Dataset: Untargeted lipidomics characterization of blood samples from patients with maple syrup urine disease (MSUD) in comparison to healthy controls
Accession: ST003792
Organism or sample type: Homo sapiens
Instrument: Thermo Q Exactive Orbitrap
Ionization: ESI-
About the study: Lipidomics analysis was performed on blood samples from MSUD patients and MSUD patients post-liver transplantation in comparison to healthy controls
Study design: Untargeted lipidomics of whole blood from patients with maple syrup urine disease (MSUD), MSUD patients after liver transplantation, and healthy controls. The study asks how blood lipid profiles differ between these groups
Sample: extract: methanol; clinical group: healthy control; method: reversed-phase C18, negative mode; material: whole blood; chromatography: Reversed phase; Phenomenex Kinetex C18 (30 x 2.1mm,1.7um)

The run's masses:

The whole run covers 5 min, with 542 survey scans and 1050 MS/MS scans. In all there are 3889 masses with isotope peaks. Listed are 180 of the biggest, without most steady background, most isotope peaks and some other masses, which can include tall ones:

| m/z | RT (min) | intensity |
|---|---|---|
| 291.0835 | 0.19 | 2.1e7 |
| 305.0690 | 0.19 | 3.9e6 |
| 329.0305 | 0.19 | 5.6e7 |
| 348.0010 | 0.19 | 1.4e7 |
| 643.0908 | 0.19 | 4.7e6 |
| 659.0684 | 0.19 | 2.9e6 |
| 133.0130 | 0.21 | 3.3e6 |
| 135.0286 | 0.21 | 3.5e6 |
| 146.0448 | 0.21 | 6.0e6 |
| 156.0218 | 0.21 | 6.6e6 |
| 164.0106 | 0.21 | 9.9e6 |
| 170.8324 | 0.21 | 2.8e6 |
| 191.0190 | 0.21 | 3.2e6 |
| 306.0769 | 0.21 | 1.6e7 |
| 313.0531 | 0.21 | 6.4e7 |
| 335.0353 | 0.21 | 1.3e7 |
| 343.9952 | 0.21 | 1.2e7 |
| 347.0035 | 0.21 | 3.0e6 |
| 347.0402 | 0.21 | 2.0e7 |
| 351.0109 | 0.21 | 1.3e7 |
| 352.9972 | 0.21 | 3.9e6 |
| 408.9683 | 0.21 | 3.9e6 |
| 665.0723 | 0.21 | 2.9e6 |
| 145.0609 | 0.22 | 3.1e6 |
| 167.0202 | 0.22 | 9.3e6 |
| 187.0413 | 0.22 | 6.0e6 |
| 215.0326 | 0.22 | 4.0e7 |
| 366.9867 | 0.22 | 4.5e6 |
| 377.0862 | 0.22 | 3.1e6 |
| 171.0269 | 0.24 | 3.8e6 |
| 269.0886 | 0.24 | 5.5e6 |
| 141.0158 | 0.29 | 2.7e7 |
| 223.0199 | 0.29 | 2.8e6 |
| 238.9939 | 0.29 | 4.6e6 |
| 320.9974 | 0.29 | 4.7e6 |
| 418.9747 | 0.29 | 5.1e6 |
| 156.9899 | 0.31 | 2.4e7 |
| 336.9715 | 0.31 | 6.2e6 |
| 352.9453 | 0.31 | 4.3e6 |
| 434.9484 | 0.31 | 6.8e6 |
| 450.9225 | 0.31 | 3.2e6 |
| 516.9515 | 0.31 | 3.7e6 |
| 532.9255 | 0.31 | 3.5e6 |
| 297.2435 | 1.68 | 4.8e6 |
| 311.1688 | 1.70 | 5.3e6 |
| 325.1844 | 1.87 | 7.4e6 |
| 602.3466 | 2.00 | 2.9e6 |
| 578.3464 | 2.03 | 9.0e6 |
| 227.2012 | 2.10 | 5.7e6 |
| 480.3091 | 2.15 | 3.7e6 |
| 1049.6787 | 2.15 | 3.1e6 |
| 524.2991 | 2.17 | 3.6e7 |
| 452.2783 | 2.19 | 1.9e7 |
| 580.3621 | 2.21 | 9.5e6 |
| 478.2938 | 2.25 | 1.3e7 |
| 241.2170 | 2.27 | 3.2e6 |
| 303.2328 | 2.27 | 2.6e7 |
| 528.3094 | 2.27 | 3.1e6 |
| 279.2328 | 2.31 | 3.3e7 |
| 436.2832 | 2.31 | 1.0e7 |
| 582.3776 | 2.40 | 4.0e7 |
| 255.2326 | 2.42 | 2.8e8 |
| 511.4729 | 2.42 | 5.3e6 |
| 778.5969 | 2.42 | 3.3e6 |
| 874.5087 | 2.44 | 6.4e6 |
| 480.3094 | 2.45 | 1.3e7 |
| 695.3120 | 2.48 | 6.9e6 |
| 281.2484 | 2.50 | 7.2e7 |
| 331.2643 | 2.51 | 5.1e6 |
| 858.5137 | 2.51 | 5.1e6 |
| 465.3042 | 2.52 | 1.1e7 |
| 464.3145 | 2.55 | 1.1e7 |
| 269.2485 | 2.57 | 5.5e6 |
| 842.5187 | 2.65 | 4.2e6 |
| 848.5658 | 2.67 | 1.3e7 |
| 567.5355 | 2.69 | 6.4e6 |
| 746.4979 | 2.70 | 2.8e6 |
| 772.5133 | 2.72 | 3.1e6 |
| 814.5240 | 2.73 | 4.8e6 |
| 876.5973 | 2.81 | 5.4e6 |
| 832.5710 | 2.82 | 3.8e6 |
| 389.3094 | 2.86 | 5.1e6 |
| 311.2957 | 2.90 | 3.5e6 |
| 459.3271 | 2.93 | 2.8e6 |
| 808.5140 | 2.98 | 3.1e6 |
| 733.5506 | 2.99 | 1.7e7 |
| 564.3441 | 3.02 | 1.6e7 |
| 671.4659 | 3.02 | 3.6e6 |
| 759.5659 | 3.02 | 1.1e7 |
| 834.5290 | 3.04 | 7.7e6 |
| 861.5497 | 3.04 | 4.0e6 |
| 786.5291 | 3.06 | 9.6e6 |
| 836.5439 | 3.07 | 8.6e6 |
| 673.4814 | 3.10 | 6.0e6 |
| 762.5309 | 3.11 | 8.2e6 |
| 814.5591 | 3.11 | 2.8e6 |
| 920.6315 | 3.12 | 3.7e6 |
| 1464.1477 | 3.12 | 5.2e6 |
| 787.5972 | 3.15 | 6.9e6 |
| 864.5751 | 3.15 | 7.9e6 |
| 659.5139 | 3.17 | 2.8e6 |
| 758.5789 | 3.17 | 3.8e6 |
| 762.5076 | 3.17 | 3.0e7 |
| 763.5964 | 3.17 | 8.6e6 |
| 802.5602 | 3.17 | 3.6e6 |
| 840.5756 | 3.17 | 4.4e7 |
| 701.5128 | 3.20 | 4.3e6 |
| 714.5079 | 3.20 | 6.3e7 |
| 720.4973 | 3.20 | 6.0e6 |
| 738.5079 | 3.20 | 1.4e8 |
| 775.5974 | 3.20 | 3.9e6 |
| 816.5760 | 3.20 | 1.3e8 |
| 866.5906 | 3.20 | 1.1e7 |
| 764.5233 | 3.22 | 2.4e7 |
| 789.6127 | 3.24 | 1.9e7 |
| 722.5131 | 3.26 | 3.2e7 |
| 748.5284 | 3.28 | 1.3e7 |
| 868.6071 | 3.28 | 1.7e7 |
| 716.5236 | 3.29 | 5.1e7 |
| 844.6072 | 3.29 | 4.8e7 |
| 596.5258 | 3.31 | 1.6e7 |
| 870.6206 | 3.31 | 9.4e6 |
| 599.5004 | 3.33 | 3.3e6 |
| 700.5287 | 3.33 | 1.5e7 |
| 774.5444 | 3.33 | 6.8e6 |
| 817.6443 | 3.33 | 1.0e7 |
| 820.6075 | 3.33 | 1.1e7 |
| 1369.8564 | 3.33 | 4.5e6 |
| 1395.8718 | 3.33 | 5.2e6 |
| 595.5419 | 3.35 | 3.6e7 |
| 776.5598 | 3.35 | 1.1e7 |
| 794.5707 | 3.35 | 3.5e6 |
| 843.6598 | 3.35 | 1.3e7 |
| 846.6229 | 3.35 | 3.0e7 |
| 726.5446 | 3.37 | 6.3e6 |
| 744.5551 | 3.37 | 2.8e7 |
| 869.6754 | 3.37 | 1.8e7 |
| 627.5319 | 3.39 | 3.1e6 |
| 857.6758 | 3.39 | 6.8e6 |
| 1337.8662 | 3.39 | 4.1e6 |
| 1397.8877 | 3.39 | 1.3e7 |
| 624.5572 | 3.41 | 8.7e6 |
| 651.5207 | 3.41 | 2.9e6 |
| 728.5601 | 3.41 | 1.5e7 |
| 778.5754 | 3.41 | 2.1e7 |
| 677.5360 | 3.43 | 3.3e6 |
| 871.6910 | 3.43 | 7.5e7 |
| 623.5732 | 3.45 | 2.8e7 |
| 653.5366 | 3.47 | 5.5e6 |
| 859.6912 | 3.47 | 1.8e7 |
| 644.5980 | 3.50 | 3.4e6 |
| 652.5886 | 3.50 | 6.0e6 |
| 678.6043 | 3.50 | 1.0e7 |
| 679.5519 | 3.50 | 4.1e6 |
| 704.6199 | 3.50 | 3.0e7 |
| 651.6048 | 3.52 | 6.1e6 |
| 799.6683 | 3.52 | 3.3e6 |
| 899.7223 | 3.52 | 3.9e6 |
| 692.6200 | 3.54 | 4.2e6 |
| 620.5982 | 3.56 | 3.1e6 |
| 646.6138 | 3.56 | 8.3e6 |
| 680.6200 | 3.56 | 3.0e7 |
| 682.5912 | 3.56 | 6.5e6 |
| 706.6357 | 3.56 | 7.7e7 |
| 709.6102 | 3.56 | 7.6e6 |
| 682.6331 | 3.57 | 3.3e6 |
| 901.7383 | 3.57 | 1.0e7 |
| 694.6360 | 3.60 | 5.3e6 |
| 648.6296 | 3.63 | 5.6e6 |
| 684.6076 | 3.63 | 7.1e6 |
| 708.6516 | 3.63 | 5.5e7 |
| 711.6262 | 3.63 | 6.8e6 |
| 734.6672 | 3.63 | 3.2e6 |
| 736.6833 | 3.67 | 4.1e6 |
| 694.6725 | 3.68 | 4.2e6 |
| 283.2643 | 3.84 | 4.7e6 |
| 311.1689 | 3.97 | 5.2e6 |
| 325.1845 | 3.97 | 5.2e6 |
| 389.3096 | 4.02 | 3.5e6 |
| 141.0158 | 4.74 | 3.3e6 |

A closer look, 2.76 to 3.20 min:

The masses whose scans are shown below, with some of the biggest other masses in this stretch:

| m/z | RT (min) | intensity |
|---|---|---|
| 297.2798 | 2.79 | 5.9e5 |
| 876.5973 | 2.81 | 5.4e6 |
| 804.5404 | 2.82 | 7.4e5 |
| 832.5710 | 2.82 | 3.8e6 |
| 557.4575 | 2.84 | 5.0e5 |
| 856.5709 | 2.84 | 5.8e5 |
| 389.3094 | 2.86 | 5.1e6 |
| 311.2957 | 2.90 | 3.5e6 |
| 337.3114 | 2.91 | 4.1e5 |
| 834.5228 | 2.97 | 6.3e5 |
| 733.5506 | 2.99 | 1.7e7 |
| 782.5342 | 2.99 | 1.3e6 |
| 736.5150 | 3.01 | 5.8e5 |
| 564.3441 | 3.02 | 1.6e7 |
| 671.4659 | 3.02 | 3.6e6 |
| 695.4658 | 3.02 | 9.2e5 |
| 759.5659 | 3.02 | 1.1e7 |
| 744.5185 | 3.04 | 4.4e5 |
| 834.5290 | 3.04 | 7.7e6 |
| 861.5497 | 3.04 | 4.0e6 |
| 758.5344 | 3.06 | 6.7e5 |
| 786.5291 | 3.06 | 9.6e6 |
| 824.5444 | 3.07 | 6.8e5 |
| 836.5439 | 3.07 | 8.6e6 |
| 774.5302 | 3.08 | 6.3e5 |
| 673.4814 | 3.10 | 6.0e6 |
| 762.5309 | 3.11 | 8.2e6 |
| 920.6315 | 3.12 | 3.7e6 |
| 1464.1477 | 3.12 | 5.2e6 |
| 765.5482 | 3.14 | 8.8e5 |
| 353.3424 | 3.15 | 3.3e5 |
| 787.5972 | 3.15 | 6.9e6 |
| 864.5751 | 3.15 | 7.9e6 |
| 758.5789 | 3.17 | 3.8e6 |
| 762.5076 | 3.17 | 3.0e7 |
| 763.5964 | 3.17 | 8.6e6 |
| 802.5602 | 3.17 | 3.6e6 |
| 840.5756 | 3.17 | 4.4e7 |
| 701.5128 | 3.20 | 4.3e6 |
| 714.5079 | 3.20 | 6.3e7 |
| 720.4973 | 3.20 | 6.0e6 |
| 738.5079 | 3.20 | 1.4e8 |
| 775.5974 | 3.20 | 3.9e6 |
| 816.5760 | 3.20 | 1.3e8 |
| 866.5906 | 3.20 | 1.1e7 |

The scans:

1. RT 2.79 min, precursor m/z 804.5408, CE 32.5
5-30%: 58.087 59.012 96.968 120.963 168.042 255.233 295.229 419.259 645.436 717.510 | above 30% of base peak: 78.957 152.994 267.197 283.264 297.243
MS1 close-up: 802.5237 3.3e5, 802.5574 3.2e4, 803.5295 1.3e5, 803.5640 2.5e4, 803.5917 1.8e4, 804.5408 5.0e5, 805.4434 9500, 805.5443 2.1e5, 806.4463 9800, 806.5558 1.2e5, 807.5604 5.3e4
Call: Best ion formula, uncertain: C42H79NO11P-. This ion alone may not settle the call.
Peaks:
168.042 = C4H11NO4P-
255.233 = C16H31O2-
267.197 = C16H27O3-
283.264 = C18H35O2-
297.243 = C18H33O3-
419.259 = C28H35O3-
645.436 = C34H64NO8P-•

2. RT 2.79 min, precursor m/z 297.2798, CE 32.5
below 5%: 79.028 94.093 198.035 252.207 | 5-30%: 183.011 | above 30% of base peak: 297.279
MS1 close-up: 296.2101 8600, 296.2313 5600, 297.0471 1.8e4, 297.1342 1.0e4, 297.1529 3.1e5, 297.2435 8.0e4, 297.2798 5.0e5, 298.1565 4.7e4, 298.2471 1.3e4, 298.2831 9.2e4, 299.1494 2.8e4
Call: Best ion formula, uncertain: C19H37O2-.

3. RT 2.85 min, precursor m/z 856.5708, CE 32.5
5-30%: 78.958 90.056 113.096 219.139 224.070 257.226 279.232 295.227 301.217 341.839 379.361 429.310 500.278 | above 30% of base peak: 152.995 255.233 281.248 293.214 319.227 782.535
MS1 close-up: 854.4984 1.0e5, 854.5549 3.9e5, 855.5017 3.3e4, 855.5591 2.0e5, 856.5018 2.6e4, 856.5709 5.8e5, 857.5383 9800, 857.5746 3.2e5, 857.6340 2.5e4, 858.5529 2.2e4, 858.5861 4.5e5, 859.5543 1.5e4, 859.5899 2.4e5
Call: Likely formula C44H80NO9P ([M+CH3COO]-, ion C46H83NO11P-). Likely class: Glycerophospholipids.
Peaks:
90.056 = C3H8NO2-
152.995 = C3H6O5P-
219.139 = C14H19O2-
224.070 = C7H15NO5P-
255.233 = C16H31O2-
257.226 = C19H29-
279.232 = C18H31O2-
281.248 = C18H33O2-
293.214 = C21H27N-•
295.227 = C18H31O3-
301.217 = C20H29O2-
319.227 = C20H31O3-
500.278 = C25H43NO7P-
782.535 = C43H77NO9P- loss of C3H6O2

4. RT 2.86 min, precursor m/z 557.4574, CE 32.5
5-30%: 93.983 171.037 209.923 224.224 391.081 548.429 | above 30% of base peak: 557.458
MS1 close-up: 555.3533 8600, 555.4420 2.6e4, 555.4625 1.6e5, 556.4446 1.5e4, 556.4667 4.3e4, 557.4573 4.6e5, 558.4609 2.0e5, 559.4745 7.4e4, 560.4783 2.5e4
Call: Best ion formula, uncertain: C36H61O4-. A better scan would help confirm this.

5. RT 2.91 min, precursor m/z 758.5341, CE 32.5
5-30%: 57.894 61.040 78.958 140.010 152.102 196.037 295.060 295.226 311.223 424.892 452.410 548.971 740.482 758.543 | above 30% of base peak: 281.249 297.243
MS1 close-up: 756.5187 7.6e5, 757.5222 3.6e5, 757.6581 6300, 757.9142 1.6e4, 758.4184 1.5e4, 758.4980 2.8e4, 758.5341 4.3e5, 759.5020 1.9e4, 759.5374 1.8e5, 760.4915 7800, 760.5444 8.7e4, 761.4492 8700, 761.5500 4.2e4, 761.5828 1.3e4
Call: A weak lead: PE 36:2;O, C41H78NO9P, [M-H]-.
Peaks:
281.249 = C18H33O2-
295.226 = C18H31O3-
297.243 = C18H33O3-
311.223 = C18H31O4-
452.410 = C28H54NO3-

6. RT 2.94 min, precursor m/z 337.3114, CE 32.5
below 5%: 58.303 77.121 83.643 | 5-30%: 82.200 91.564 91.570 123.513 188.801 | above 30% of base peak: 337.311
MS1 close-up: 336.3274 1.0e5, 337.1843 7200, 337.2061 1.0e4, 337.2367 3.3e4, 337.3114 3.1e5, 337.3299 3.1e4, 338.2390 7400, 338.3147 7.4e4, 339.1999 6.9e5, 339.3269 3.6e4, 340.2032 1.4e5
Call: Composition C22H41O2-; not identified further. A better scan would help confirm this.

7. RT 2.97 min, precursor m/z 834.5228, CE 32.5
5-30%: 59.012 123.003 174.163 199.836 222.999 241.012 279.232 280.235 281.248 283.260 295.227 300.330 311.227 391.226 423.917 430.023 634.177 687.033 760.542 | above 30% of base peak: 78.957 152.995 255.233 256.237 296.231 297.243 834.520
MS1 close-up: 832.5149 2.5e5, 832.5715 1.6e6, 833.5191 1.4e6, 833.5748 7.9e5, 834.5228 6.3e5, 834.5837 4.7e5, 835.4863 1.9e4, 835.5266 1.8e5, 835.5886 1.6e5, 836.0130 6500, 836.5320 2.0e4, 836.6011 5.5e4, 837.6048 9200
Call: Lipid PI 34:2 (C43H79O13P, [M-H]-); chains and positions are not fixed. What was isolated is the M+1 isotope of that ion.

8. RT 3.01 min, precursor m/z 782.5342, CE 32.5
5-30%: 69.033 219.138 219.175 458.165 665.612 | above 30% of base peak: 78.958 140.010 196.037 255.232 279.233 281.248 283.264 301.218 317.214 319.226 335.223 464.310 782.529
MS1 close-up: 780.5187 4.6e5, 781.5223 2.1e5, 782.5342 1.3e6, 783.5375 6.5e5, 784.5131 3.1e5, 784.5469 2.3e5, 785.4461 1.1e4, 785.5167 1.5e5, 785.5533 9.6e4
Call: Likely formula C43H78NO9P ([M-H]-, ion C43H77NO9P-). Likely class: Glycerophospholipids.
Peaks:
196.037 = C5H11NO5P-
219.138 = C14H19O2-
219.175 = C15H23O-
255.232 = C16H31O2-
279.233 = C18H31O2-
281.248 = C18H33O2-
283.264 = C18H35O2-
301.218 = C20H29O2-
317.214 = C23H27N-•
335.223 = C20H31O4-
782.529 = C43H77NO9P- precursor

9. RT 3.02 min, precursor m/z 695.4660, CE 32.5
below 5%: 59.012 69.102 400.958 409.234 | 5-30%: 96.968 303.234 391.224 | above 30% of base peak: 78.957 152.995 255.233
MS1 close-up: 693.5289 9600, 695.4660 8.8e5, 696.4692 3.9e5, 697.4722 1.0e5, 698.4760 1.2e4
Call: Probably PA 34:1, C37H71O8P, as [M+Na-2H]-. This ion alone may not settle the call.
Peaks:
255.233 = C16H31O2-
391.224 = C19H36O6P-
409.234 = C19H38O7P-

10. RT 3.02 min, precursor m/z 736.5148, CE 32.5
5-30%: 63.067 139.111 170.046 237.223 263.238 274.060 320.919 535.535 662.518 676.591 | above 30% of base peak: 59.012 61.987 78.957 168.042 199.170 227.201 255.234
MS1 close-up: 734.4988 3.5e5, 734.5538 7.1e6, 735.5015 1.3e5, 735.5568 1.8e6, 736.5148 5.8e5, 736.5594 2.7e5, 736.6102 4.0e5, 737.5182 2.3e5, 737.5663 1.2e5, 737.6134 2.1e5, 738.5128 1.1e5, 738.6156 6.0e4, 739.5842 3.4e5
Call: Best ion formula, uncertain: C38H75NO10P-. The spectrum may be mixed.

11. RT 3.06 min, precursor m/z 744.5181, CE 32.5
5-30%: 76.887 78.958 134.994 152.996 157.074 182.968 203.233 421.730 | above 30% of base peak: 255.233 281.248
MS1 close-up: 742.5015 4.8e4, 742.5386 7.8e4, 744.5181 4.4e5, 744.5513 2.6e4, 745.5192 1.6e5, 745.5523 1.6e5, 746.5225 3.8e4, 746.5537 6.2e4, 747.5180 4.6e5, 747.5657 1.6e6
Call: Best ion formula, uncertain: C40H75NO9P-.
Peaks:
134.994 = C3H3O6-
152.996 = C3H6O5P-
255.233 = C16H31O2-
281.248 = C18H33O2-
Structure candidates for C40H76NO9P [M-H]-, most likely first:
CCCCCCCCC=CCCCCCCCC(=O)OC(COC(=O)CCCCCCCCCCCCCCC)COP(=O)(O)OCC(N)C=O 0.19
CCCCCCCCCCCC=CCCCCC(=O)OCC(COP(=O)(O)OCCNC(=O)CCCCCCCCCCCCC)OC(=O)CC 0.04
something else 0.77

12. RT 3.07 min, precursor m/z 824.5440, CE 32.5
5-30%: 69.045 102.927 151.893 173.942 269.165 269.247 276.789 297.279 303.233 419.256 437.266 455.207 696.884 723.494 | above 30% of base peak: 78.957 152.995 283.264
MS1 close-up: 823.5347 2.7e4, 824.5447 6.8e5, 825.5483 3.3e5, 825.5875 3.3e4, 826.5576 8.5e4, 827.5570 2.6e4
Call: A weak lead: PE 38:5, C43H76NO8P, [M+CH3COO]-. This ion alone may not settle the call.
Peaks:
152.995 = C3H6O5P-
283.264 = C18H35O2-
297.279 = C19H37O2-
303.233 = C20H31O2-
419.256 = C21H40O6P-
437.266 = C21H42O7P-
723.494 = C41H72O8P-

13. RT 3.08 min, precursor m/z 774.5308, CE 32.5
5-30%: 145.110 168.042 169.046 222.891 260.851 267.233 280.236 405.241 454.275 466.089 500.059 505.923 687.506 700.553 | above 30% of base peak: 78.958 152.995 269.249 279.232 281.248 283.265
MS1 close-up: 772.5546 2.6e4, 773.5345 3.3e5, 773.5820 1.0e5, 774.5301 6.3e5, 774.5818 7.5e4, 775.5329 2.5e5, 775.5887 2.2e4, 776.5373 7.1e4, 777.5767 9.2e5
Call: Composition C41H77NO10P-; not identified further. Likely class: Glycerophospholipids. A better scan would help confirm this.
Peaks:
152.995 = C3H6O5P-
168.042 = C4H11NO4P-
267.233 = C17H31O2-
269.249 = C17H33O2-
279.232 = C18H31O2-
281.248 = C18H33O2-
405.241 = C20H38O6P-

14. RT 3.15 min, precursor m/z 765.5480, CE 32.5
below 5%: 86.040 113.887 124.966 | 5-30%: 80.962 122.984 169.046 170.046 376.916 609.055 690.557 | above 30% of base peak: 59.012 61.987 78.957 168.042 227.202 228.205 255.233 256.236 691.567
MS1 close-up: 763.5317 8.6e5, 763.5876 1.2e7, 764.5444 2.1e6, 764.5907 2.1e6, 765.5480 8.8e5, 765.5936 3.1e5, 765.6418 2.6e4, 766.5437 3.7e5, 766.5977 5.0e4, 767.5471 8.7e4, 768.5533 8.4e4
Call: Best ion formula, uncertain: C40H79NO10P-. What was isolated is the M+1 isotope of that ion.

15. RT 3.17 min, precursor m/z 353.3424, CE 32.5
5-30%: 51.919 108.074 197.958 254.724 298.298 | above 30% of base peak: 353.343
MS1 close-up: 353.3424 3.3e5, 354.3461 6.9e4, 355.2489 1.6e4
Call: Best ion formula, uncertain: C23H45O2-.

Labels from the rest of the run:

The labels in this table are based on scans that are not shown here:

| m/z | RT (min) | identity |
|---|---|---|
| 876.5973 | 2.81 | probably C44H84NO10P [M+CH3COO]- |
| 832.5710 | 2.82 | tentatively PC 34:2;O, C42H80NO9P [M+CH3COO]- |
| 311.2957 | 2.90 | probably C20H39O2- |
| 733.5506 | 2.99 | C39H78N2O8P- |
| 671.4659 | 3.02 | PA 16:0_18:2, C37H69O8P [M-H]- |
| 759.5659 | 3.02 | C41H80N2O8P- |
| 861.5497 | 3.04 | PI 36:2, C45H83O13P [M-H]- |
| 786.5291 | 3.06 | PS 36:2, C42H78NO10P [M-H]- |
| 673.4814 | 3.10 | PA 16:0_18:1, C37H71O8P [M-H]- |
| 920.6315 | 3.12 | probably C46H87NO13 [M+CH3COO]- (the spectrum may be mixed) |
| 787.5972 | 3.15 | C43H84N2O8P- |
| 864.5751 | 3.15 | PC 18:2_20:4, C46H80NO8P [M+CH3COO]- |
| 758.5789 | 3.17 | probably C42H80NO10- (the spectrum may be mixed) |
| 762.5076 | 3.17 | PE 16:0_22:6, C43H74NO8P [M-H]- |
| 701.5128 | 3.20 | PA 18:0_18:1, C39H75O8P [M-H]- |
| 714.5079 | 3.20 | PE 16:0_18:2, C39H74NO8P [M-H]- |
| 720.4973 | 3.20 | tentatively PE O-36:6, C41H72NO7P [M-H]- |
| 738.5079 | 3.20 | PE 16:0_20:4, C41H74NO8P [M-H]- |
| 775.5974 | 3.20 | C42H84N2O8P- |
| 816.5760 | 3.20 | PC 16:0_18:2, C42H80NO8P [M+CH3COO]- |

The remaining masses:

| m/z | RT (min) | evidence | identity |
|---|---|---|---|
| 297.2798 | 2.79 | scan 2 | tentatively C19H37O2- |
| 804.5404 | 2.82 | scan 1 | tentatively C42H79NO11P- |
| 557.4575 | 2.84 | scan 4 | tentatively C36H61O4- |
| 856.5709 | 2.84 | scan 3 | probably C44H80NO9P [M+CH3COO]- |
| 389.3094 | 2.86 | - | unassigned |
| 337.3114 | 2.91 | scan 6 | probably C22H41O2- |
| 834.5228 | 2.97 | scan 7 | perhaps an isotope peak of C43H78O13P- |
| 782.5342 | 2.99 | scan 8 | probably C43H78NO9P [M-H]- |
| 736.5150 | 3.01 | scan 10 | tentatively C38H75NO10P- (the spectrum may be mixed) |
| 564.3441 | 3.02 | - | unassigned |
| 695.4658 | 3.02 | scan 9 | likely PA 34:1, C37H71O8P [M+Na-2H]- |
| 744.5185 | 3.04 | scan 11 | tentatively C40H75NO9P- |
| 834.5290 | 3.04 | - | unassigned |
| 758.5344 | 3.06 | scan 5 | tentatively PE 36:2;O, C41H78NO9P [M-H]- |
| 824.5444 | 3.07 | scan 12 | tentatively PE 38:5, C43H76NO8P [M+CH3COO]- |
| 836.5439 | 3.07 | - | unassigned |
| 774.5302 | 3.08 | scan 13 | probably C41H77NO10P- |
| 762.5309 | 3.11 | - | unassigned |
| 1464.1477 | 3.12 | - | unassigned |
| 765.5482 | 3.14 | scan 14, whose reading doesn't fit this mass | unassigned |
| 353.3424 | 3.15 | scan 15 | tentatively C23H45O2- |
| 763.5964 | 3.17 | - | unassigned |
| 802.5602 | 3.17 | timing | probably [M+HCOO]- of the molecule that gives 816.5760 (PC 16:0_18:2) |
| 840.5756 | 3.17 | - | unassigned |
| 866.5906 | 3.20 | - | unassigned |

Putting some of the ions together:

- At 3.20 min, 2 masses probably come from one molecule, PC 16:0_18:2 (C42H80NO8P): 816.5760 [M+CH3COO]- and 802.5602 [M+HCOO]-.